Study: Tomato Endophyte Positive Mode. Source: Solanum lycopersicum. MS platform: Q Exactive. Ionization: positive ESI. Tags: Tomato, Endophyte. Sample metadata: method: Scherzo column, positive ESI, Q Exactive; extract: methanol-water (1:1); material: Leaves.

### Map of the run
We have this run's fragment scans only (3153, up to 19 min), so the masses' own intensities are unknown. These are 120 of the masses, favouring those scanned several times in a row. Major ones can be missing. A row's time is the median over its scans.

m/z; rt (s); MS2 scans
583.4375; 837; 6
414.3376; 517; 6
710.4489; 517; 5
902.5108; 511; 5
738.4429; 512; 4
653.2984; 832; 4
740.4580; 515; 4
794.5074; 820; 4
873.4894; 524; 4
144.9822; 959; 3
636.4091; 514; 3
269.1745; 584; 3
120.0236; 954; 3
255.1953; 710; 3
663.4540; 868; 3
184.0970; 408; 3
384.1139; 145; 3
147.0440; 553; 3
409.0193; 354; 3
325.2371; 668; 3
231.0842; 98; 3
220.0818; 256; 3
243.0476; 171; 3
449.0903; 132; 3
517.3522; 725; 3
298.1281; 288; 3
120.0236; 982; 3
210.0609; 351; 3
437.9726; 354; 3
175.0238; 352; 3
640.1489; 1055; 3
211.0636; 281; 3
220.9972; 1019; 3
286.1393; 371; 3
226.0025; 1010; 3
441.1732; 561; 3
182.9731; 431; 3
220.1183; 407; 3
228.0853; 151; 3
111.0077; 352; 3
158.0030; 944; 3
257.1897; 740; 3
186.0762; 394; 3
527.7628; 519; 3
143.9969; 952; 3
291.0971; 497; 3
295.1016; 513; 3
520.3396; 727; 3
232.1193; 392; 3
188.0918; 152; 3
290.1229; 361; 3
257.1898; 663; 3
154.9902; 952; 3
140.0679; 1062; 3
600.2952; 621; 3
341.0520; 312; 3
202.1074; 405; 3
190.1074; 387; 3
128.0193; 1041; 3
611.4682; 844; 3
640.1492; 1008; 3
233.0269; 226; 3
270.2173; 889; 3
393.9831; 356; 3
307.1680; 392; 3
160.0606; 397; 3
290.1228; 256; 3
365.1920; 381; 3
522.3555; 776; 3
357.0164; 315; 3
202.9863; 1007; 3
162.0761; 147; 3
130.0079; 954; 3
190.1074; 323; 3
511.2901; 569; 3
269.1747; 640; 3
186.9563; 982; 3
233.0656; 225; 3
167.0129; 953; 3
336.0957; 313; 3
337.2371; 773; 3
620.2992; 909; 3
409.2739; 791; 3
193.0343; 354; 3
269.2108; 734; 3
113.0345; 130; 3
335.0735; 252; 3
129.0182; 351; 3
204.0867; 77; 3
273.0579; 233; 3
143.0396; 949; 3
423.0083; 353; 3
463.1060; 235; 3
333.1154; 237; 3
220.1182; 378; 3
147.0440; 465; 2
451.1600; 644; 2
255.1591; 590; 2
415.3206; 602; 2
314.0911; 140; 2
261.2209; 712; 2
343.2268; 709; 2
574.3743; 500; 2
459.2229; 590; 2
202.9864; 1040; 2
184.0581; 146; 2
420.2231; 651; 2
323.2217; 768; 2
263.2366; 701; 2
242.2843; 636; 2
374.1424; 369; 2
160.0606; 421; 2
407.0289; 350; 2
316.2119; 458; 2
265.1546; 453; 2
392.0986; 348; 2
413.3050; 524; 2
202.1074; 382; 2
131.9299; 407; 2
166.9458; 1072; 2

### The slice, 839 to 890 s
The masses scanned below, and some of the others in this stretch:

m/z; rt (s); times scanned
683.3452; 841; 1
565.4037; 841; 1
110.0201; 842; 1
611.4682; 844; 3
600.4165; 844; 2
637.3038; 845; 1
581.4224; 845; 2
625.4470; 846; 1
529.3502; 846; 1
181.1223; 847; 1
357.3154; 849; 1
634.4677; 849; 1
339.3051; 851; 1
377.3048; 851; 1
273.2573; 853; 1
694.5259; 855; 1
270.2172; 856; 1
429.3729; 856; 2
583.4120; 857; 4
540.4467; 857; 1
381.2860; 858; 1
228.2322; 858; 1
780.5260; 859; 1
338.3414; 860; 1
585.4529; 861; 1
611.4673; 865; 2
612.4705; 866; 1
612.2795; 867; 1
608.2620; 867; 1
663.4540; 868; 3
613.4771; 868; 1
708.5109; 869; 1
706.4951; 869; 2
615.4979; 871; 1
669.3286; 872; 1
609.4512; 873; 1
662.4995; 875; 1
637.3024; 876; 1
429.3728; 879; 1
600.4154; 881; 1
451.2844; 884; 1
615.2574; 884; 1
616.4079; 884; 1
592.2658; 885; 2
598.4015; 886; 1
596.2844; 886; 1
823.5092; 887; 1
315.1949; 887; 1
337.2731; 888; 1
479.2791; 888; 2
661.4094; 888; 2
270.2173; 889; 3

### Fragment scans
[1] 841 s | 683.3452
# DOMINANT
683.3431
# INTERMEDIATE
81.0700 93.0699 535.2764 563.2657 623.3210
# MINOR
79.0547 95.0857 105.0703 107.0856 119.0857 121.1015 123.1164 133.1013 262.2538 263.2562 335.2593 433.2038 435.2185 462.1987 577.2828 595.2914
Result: C37H44FN8O4+ fits the precursor's mass; [M+H]+ of C37H43FN8O4. Structure not assigned.
Peak formulas, by exact mass: m/z 81.0700 C6H9+; m/z 93.0699 C7H9+; m/z 95.0857 C7H11+; m/z 107.0856 C8H11+; m/z 119.0857 C9H11+; m/z 123.1164 C9H15+; m/z 133.1013 C10H13+; m/z 263.2562 C11H31N6O+; m/z 462.1987 C30H25FN3O+; m/z 595.2914 C36H35N8O+; m/z 623.3210 C35H41N7O4+•; m/z 683.3431 C37H44FN8O4+ (precursor)

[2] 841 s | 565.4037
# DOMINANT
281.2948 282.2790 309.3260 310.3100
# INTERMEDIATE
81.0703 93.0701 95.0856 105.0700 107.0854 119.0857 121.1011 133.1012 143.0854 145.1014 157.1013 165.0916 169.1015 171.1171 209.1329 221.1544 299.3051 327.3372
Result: Tentative composition C40H53O2+. A better scan would help confirm this. Some main peaks are unassigned, so the spectrum may be mixed.

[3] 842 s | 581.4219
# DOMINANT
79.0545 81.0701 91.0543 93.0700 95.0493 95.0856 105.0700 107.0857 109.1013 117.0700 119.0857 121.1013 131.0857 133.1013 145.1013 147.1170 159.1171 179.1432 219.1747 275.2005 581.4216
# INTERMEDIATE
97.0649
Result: Precursor ion composition C37H57O5+; no structure assigned.
Peak formulas, by exact mass: m/z 79.0545 C6H7+; m/z 81.0701 C6H9+; m/z 91.0543 C7H7+; m/z 93.0700 C7H9+; m/z 95.0493 C6H7O+; m/z 95.0856 C7H11+; m/z 97.0649 C6H9O+; m/z 105.0700 C8H9+; m/z 107.0857 C8H11+; m/z 109.1013 C8H13+; m/z 117.0700 C9H9+; m/z 119.0857 C9H11+; m/z 121.1013 C9H13+; m/z 131.0857 C10H11+; m/z 133.1013 C10H13+; m/z 145.1013 C11H13+; m/z 147.1170 C11H15+; m/z 159.1171 C12H15+; m/z 179.1432 C12H19O+; m/z 219.1747 C15H23O+; m/z 275.2005 C18H27O2+; m/z 581.4216 C37H57O5+ (precursor)

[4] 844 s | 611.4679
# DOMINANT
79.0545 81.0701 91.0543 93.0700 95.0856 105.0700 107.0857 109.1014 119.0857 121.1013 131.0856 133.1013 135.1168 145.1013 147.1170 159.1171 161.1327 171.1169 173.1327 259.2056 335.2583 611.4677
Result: The ion is C39H63O5+.
Peak formulas, by exact mass: m/z 79.0545 C6H7+; m/z 81.0701 C6H9+; m/z 91.0543 C7H7+; m/z 93.0700 C7H9+; m/z 95.0856 C7H11+; m/z 105.0700 C8H9+; m/z 107.0857 C8H11+; m/z 109.1014 C8H13+; m/z 119.0857 C9H11+; m/z 121.1013 C9H13+; m/z 131.0856 C10H11+; m/z 133.1013 C10H13+; m/z 135.1168 C10H15+; m/z 145.1013 C11H13+; m/z 147.1170 C11H15+; m/z 159.1171 C12H15+; m/z 161.1327 C12H17+; m/z 171.1169 C13H15+; m/z 173.1327 C13H17+; m/z 259.2056 C18H27O+; m/z 335.2583 C21H35O3+; m/z 611.4677 C39H63O5+ (precursor)

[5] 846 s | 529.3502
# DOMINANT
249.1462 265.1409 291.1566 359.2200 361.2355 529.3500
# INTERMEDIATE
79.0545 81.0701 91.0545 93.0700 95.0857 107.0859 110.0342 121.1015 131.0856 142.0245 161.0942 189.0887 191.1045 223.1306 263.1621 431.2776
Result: Tentative composition C30H50NaO6+.
Peak formulas, by exact mass: m/z 79.0545 C6H7+; m/z 81.0701 C6H9+; m/z 91.0545 C7H7+; m/z 93.0700 C7H9+; m/z 95.0857 C7H11+; m/z 107.0859 C8H11+; m/z 121.1015 C9H13+; m/z 131.0856 C10H11+; m/z 161.0942 C9H14NaO+; m/z 189.0887 C10H14NaO2+; m/z 191.1045 C10H16NaO2+; m/z 223.1306 C11H20NaO3+; m/z 249.1462 C13H22NaO3+; m/z 263.1621 C14H24NaO3+; m/z 265.1409 C13H22NaO4+; m/z 291.1566 C15H24NaO4+; m/z 359.2200 C20H32NaO4+; m/z 361.2355 C20H34NaO4+; m/z 529.3500 C30H50NaO6+ (precursor)

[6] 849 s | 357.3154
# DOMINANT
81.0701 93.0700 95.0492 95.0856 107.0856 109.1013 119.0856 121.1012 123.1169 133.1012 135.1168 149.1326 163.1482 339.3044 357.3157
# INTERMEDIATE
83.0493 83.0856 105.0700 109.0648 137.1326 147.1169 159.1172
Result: The ion is C25H41O+.
Peak formulas, by exact mass: m/z 81.0701 C6H9+; m/z 83.0493 C5H7O+; m/z 83.0856 C6H11+; m/z 93.0700 C7H9+; m/z 95.0492 C6H7O+; m/z 95.0856 C7H11+; m/z 105.0700 C8H9+; m/z 107.0856 C8H11+; m/z 109.0648 C7H9O+; m/z 109.1013 C8H13+; m/z 119.0856 C9H11+; m/z 121.1012 C9H13+; m/z 123.1169 C9H15+; m/z 133.1012 C10H13+; m/z 135.1168 C10H15+; m/z 137.1326 C10H17+; m/z 147.1169 C11H15+; m/z 149.1326 C11H17+; m/z 159.1172 C12H15+; m/z 163.1482 C12H19+; m/z 339.3044 C25H39+ loss of H2O; m/z 357.3157 C25H41O+ (precursor)

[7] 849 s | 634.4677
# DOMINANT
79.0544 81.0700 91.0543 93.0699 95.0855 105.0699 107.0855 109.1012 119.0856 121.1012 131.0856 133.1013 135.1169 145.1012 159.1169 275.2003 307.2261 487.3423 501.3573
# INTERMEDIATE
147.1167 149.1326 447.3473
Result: Tentative composition C37H64NO7+.
Peak formulas, by exact mass: m/z 79.0544 C6H7+; m/z 81.0700 C6H9+; m/z 91.0543 C7H7+; m/z 93.0699 C7H9+; m/z 95.0855 C7H11+; m/z 105.0699 C8H9+; m/z 107.0855 C8H11+; m/z 109.1012 C8H13+; m/z 119.0856 C9H11+; m/z 121.1012 C9H13+; m/z 131.0856 C10H11+; m/z 133.1013 C10H13+; m/z 135.1169 C10H15+; m/z 145.1012 C11H13+; m/z 147.1167 C11H15+; m/z 149.1326 C11H17+; m/z 159.1169 C12H15+; m/z 275.2003 C18H27O2+; m/z 307.2261 C19H31O3+; m/z 447.3473 C28H47O4+; m/z 487.3423 C30H47O5+; m/z 501.3573 C31H49O5+

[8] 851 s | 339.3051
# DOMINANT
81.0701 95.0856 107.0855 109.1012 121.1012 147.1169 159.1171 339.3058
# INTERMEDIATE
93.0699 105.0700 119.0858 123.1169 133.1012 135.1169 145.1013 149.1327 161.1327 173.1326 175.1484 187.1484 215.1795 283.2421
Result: Tentative composition C25H39+.
Peak formulas, by exact mass: m/z 81.0701 C6H9+; m/z 93.0699 C7H9+; m/z 95.0856 C7H11+; m/z 105.0700 C8H9+; m/z 107.0855 C8H11+; m/z 109.1012 C8H13+; m/z 119.0858 C9H11+; m/z 121.1012 C9H13+; m/z 123.1169 C9H15+; m/z 133.1012 C10H13+; m/z 135.1169 C10H15+; m/z 145.1013 C11H13+; m/z 147.1169 C11H15+; m/z 149.1327 C11H17+; m/z 159.1171 C12H15+; m/z 161.1327 C12H17+; m/z 173.1326 C13H17+; m/z 175.1484 C13H19+; m/z 187.1484 C14H19+; m/z 215.1795 C16H23+; m/z 283.2421 C21H31+ loss of C4H8; m/z 339.3058 C25H39+ (precursor)
Structure candidates for C25H42O2 [M+H-2H2O]+, most likely first: 0.11 CC(=CCCC(C)C1CCC2(C)CC3(O)C(C)CCC3C(C)=CCC12)CO; 0.04 CC(=CCCC(C)C1(O)CCC(C)=CCC=C(C)CCC=C(C)CC1)CO; 0.85 not listed

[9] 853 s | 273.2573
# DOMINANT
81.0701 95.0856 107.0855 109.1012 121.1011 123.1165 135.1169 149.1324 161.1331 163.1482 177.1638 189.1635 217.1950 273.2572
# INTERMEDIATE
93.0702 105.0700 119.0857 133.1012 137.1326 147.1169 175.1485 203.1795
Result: The ion is C20H33+.
Peak formulas, by exact mass: m/z 81.0701 C6H9+; m/z 93.0702 C7H9+; m/z 95.0856 C7H11+; m/z 105.0700 C8H9+; m/z 107.0855 C8H11+; m/z 109.1012 C8H13+; m/z 119.0857 C9H11+; m/z 121.1011 C9H13+; m/z 123.1165 C9H15+; m/z 133.1012 C10H13+; m/z 135.1169 C10H15+; m/z 137.1326 C10H17+; m/z 147.1169 C11H15+; m/z 149.1324 C11H17+; m/z 161.1331 C12H17+; m/z 163.1482 C12H19+; m/z 175.1485 C13H19+ loss of C7H14; m/z 177.1638 C13H21+ loss of C7H12; m/z 189.1635 C14H21+ loss of C6H12; m/z 203.1795 C15H23+ loss of C5H10; m/z 217.1950 C16H25+ loss of C4H8; m/z 273.2572 C20H33+ (precursor)

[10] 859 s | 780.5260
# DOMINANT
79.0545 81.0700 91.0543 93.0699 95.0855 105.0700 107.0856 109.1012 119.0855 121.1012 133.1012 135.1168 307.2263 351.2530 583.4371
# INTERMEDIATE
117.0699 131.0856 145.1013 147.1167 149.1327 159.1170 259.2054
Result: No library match. Formula: undetermined. Small ions: 159.1170 C12H15+, 149.1327 C11H17+, 147.1167 C11H15+, 145.1013 C11H13+, 135.1168 C10H15+, 133.1012 C10H13+, 131.0856 C10H11+, 121.1012 C9H13+, 119.0855 C9H11+, 117.0699 C9H9+, 109.1012 C8H13+, 107.0856 C8H11+, 105.0700 C8H9+, 95.0855 C7H11+, 93.0699 C7H9+, 91.0543 C7H7+, 81.0700 C6H9+, 79.0545 C6H7+. Possible markers: 91.0543 (benzyl or tropylium).

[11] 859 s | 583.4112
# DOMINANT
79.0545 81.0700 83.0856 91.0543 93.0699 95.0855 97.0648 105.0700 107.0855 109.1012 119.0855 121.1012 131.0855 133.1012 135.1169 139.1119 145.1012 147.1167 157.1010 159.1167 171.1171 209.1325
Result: Tentative composition C40H55O3+.
Peak formulas, by exact mass: m/z 79.0545 C6H7+; m/z 81.0700 C6H9+; m/z 83.0856 C6H11+; m/z 91.0543 C7H7+; m/z 93.0699 C7H9+; m/z 95.0855 C7H11+; m/z 97.0648 C6H9O+; m/z 105.0700 C8H9+; m/z 107.0855 C8H11+; m/z 109.1012 C8H13+; m/z 119.0855 C9H11+; m/z 121.1012 C9H13+; m/z 131.0855 C10H11+; m/z 133.1012 C10H13+; m/z 135.1169 C10H15+; m/z 139.1119 C9H15O+; m/z 145.1012 C11H13+; m/z 147.1167 C11H15+; m/z 157.1010 C12H13+; m/z 159.1167 C12H15+; m/z 171.1171 C13H15+; m/z 209.1325 C16H17+
Structure candidates for C40H54O3 [M+H]+, most likely first: 0.13 Adonixanthin, CC(C=CC=C(C)C=CC1=C(C)CC(O)CC1(C)C)=CC=CC=C(C)C=CC=C(C)C=CC1=C(C)C(=O)C(O)CC1(C)C; 0.87 not listed

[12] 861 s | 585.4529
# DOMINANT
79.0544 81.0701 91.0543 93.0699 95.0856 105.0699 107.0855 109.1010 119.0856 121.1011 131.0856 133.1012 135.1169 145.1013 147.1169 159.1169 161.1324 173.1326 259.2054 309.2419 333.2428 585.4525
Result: Tentative composition C37H61O5+.
Peak formulas, by exact mass: m/z 79.0544 C6H7+; m/z 81.0701 C6H9+; m/z 91.0543 C7H7+; m/z 93.0699 C7H9+; m/z 95.0856 C7H11+; m/z 105.0699 C8H9+; m/z 107.0855 C8H11+; m/z 109.1010 C8H13+; m/z 119.0856 C9H11+; m/z 121.1011 C9H13+; m/z 131.0856 C10H11+; m/z 133.1012 C10H13+; m/z 135.1169 C10H15+; m/z 145.1013 C11H13+; m/z 147.1169 C11H15+; m/z 159.1169 C12H15+; m/z 161.1324 C12H17+; m/z 173.1326 C13H17+; m/z 259.2054 C18H27O+; m/z 309.2419 C19H33O3+; m/z 333.2428 C21H33O3+; m/z 585.4525 C37H61O5+ (precursor)

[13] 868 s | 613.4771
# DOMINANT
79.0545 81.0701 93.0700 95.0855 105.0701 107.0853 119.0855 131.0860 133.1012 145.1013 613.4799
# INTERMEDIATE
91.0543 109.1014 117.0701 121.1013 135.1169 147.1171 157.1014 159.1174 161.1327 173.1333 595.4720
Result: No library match. Candidate ion formulas, none certain: C46H61+ 0.51; C34H65N2O7+ 0.15. Top candidate: [M+H]+ of C46H60. If C46H61+: assigned product ions: 173.1333 C13H17+, 161.1327 C12H17+, 159.1174 C12H15+, 157.1014 C12H13+, 147.1171 C11H15+, 145.1013 C11H13+, 135.1169 C10H15+, 133.1012 C10H13+, 131.0860 C10H11+, 121.1013 C9H13+, 119.0855 C9H11+, 117.0701 C9H9+, 109.1014 C8H13+, 107.0853 C8H11+, 105.0701 C8H9+, 95.0855 C7H11+, 93.0700 C7H9+, 91.0543 C7H7+, 81.0701 C6H9+, 79.0545 C6H7+.

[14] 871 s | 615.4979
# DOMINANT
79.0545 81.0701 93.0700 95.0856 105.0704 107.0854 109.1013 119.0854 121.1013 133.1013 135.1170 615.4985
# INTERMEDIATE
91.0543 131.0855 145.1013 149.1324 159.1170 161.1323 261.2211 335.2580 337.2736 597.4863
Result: The ion is C39H67O5+.
Peak formulas, by exact mass: m/z 79.0545 C6H7+; m/z 81.0701 C6H9+; m/z 91.0543 C7H7+; m/z 93.0700 C7H9+; m/z 95.0856 C7H11+; m/z 105.0704 C8H9+; m/z 107.0854 C8H11+; m/z 109.1013 C8H13+; m/z 119.0854 C9H11+; m/z 121.1013 C9H13+; m/z 131.0855 C10H11+; m/z 133.1013 C10H13+; m/z 135.1170 C10H15+; m/z 145.1013 C11H13+; m/z 149.1324 C11H17+; m/z 159.1170 C12H15+; m/z 161.1323 C12H17+; m/z 261.2211 C18H29O+; m/z 335.2580 C21H35O3+; m/z 337.2736 C21H37O3+; m/z 597.4863 C39H65O4+ loss of H2O; m/z 615.4985 C39H67O5+ (precursor)

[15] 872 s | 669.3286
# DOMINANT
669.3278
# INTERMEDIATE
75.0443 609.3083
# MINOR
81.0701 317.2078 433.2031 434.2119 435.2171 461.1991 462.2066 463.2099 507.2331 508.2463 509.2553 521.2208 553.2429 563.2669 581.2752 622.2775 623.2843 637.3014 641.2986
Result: Likely formula C38H44N4O7 ([M+H]+, ion C38H45N4O7+).
Peak formulas, by exact mass: m/z 75.0443 C3H7O2+; m/z 81.0701 C6H9+; m/z 317.2078 C15H29N2O5+; m/z 434.2119 C30H28NO2+; m/z 462.2066 C31H28NO3+; m/z 553.2429 C32H33N4O5+; m/z 563.2669 C34H35N4O4+; m/z 581.2752 C34H37N4O5+ loss of C4H8O2; m/z 609.3083 C36H41N4O5+ loss of C2H4O2; m/z 623.2843 C36H39N4O6+ loss of C2H6O; m/z 637.3014 C37H41N4O6+ loss of CH4O; m/z 641.2986 C36H41N4O7+ loss of C2H4; m/z 669.3278 C38H45N4O7+ (precursor)
Structure candidates for C38H44N4O7 [M+H]+, most likely first: 0.19 CCc1c(C)c2[nH]c1=Cc1[nH]c3c(c1C)C(=O)C(C)(C(=O)OC)C3=C1NC(=Cc3[nH]c(c(CC(=O)OC)c3C)C=2)C(C)C1CCC(=O)OC; 0.81 not listed

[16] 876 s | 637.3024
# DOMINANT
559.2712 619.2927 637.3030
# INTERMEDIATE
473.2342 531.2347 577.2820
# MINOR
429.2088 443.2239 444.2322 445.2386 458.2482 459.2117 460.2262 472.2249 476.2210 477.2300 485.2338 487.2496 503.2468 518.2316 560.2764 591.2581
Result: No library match. Candidate ion formulas, none certain: C37H41N4O6+ 0.26. Precursor loses H2O to 619.2927, C2H4O2 to 577.2820.

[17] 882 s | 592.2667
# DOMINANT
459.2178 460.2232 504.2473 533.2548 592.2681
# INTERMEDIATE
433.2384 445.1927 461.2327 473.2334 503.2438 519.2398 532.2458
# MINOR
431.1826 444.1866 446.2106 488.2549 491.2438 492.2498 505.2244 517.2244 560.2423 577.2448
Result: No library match. Candidate ion formulas, none certain: C30H43NO9P+ 0.17. Precursor loses C2H4O2 to 532.2458, C5H8O4 to 460.2232.

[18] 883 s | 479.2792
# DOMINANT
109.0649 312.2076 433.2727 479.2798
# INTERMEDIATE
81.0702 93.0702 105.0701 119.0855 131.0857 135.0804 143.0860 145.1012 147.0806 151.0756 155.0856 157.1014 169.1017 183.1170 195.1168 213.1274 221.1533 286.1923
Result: The ion is C30H39O5+.
Peak formulas, by exact mass: m/z 81.0702 C6H9+; m/z 93.0702 C7H9+; m/z 105.0701 C8H9+; m/z 109.0649 C7H9O+; m/z 119.0855 C9H11+; m/z 131.0857 C10H11+; m/z 135.0804 C9H11O+; m/z 143.0860 C11H11+; m/z 145.1012 C11H13+; m/z 147.0806 C10H11O+; m/z 151.0756 C9H11O2+; m/z 155.0856 C12H11+; m/z 157.1014 C12H13+; m/z 169.1017 C13H13+; m/z 183.1170 C14H15+; m/z 195.1168 C15H15+; m/z 213.1274 C15H17O+; m/z 221.1533 C14H21O2+; m/z 286.1923 C19H26O2+•; m/z 312.2076 C21H28O2+•; m/z 433.2727 C29H37O3+ loss of CH2O2; m/z 479.2798 C30H39O5+ (precursor)

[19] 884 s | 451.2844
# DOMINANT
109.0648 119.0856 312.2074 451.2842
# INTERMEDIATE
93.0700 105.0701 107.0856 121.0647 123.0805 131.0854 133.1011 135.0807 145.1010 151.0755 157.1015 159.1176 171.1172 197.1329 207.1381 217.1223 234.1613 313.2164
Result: Tentative composition C29H39O4+.
Peak formulas, by exact mass: m/z 93.0700 C7H9+; m/z 105.0701 C8H9+; m/z 107.0856 C8H11+; m/z 109.0648 C7H9O+; m/z 119.0856 C9H11+; m/z 121.0647 C8H9O+; m/z 123.0805 C8H11O+; m/z 131.0854 C10H11+; m/z 133.1011 C10H13+; m/z 135.0807 C9H11O+; m/z 145.1010 C11H13+; m/z 151.0755 C9H11O2+; m/z 157.1015 C12H13+; m/z 159.1176 C12H15+; m/z 171.1172 C13H15+; m/z 197.1329 C15H17+; m/z 207.1381 C13H19O2+; m/z 217.1223 C14H17O2+; m/z 234.1613 C15H22O2+•; m/z 312.2074 C21H28O2+•; m/z 313.2164 C21H29O2+; m/z 451.2842 C29H39O4+ (precursor)

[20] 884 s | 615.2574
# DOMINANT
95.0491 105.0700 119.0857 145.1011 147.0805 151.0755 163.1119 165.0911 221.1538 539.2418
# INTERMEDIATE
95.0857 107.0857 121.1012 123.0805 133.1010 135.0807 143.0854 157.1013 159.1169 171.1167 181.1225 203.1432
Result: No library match. Candidate ion formulas, none certain: C36H39O9+ 0.18. Small ions: 171.1167 C13H15+, 163.1119 C11H15O+, 159.1169 C12H15+, 157.1013 C12H13+, 145.1011 C11H13+, 143.0854 C11H11+, 135.0807 C9H11O+, 133.1010 C10H13+, 123.0805 C8H11O+, 121.1012 C9H13+, 119.0857 C9H11+, 107.0857 C8H11+, 105.0700 C8H9+, 95.0857 C7H11+, 95.0491 C6H7O+.

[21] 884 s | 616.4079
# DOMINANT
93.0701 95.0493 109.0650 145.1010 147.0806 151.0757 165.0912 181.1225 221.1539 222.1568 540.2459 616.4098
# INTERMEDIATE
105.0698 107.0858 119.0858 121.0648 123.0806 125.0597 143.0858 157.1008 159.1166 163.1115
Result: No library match. Formula: undetermined. Small ions: 159.1166 C12H15+, 157.1008 C12H13+, 151.0757 C9H11O2+, 145.1010 C11H13+, 143.0858 C11H11+, 125.0597 C7H9O2+, 123.0806 C8H11O+, 121.0648 C8H9O+, 119.0858 C9H11+, 109.0650 C7H9O+, 107.0858 C8H11+, 105.0698 C8H9+, 95.0493 C6H7O+, 93.0701 C7H9+.

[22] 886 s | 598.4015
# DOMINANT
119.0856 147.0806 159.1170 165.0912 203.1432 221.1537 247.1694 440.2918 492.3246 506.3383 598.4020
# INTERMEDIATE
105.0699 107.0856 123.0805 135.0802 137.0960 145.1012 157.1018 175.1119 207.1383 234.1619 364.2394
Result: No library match. Candidate ion formulas, none certain: C36H57NO4P+ 0.16. Small ions: 159.1170 C12H15+, 157.1018 C12H13+, 145.1012 C11H13+, 137.0960 C9H13O+, 123.0805 C8H11O+, 119.0856 C9H11+, 107.0856 C8H11+, 105.0699 C8H9+.

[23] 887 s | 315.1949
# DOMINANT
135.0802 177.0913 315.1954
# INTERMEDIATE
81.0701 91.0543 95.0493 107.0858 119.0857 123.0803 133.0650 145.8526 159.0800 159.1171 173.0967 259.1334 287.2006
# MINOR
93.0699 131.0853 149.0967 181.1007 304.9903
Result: The ion is C20H27O3+.
Peak formulas, by exact mass: m/z 81.0701 C6H9+; m/z 91.0543 C7H7+; m/z 93.0699 C7H9+; m/z 95.0493 C6H7O+; m/z 107.0858 C8H11+; m/z 119.0857 C9H11+; m/z 123.0803 C8H11O+; m/z 131.0853 C10H11+; m/z 133.0650 C9H9O+; m/z 135.0802 C9H11O+; m/z 149.0967 C10H13O+; m/z 159.0800 C11H11O+; m/z 159.1171 C12H15+; m/z 173.0967 C12H13O+; m/z 177.0913 C11H13O2+; m/z 181.1007 C14H13+; m/z 259.1334 C16H19O3+ loss of C4H8; m/z 287.2006 C19H27O2+ loss of CO; m/z 315.1954 C20H27O3+ (precursor)

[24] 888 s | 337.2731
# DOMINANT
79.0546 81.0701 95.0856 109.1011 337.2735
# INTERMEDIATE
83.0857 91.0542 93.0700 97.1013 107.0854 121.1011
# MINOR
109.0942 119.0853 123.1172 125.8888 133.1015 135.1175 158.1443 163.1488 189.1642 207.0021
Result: Likely formula C21H38O4 ([M+H-H2O]+, ion C21H37O3+).
Peak formulas, by exact mass: m/z 79.0546 C6H7+; m/z 81.0701 C6H9+; m/z 83.0857 C6H11+; m/z 91.0542 C7H7+; m/z 93.0700 C7H9+; m/z 95.0856 C7H11+; m/z 97.1013 C7H13+; m/z 107.0854 C8H11+; m/z 109.1011 C8H13+; m/z 119.0853 C9H11+; m/z 121.1011 C9H13+; m/z 123.1172 C9H15+; m/z 133.1015 C10H13+; m/z 135.1175 C10H15+; m/z 163.1488 C12H19+; m/z 189.1642 C14H21+; m/z 337.2735 C21H37O3+ (precursor)

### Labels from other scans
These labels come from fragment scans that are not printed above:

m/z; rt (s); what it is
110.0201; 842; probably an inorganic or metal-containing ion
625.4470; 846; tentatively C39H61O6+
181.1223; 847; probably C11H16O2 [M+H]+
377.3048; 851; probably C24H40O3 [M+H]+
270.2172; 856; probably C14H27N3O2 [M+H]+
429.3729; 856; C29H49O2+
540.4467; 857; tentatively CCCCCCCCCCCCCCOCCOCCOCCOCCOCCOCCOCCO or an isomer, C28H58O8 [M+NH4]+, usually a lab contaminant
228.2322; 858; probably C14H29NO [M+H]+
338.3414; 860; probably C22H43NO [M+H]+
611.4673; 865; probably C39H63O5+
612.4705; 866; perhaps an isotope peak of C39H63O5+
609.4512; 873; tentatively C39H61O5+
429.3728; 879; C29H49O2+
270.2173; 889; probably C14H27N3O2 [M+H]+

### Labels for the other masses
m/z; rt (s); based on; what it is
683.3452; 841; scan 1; probably C37H43FN8O4 [M+H]+
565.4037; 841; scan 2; tentatively C40H53O2+ (the spectrum may be mixed)
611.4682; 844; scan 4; C39H63O5+
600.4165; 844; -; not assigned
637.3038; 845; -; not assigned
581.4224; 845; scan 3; C37H57O5+
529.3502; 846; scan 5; tentatively C30H50NaO6+
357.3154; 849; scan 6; C25H41O+
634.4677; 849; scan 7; tentatively C37H64NO7+
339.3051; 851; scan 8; tentatively C25H39+
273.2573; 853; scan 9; C20H33+
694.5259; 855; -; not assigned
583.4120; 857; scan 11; tentatively C40H55O3+
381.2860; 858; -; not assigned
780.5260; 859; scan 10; not assigned
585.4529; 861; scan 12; tentatively C37H61O5+
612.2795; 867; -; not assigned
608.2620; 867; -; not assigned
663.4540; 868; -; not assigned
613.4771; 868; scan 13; not assigned
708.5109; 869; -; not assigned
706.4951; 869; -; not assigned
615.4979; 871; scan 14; C39H67O5+
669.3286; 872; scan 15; probably C38H44N4O7 [M+H]+
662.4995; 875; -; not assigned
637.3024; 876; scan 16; not assigned
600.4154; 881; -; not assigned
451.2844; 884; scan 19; tentatively C29H39O4+
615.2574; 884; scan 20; not assigned
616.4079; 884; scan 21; not assigned
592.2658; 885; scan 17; not assigned
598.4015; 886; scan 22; not assigned
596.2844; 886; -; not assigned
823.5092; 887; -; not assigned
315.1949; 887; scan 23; C20H27O3+
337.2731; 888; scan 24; probably C21H38O4 [M+H-H2O]+
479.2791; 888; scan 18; C30H39O5+
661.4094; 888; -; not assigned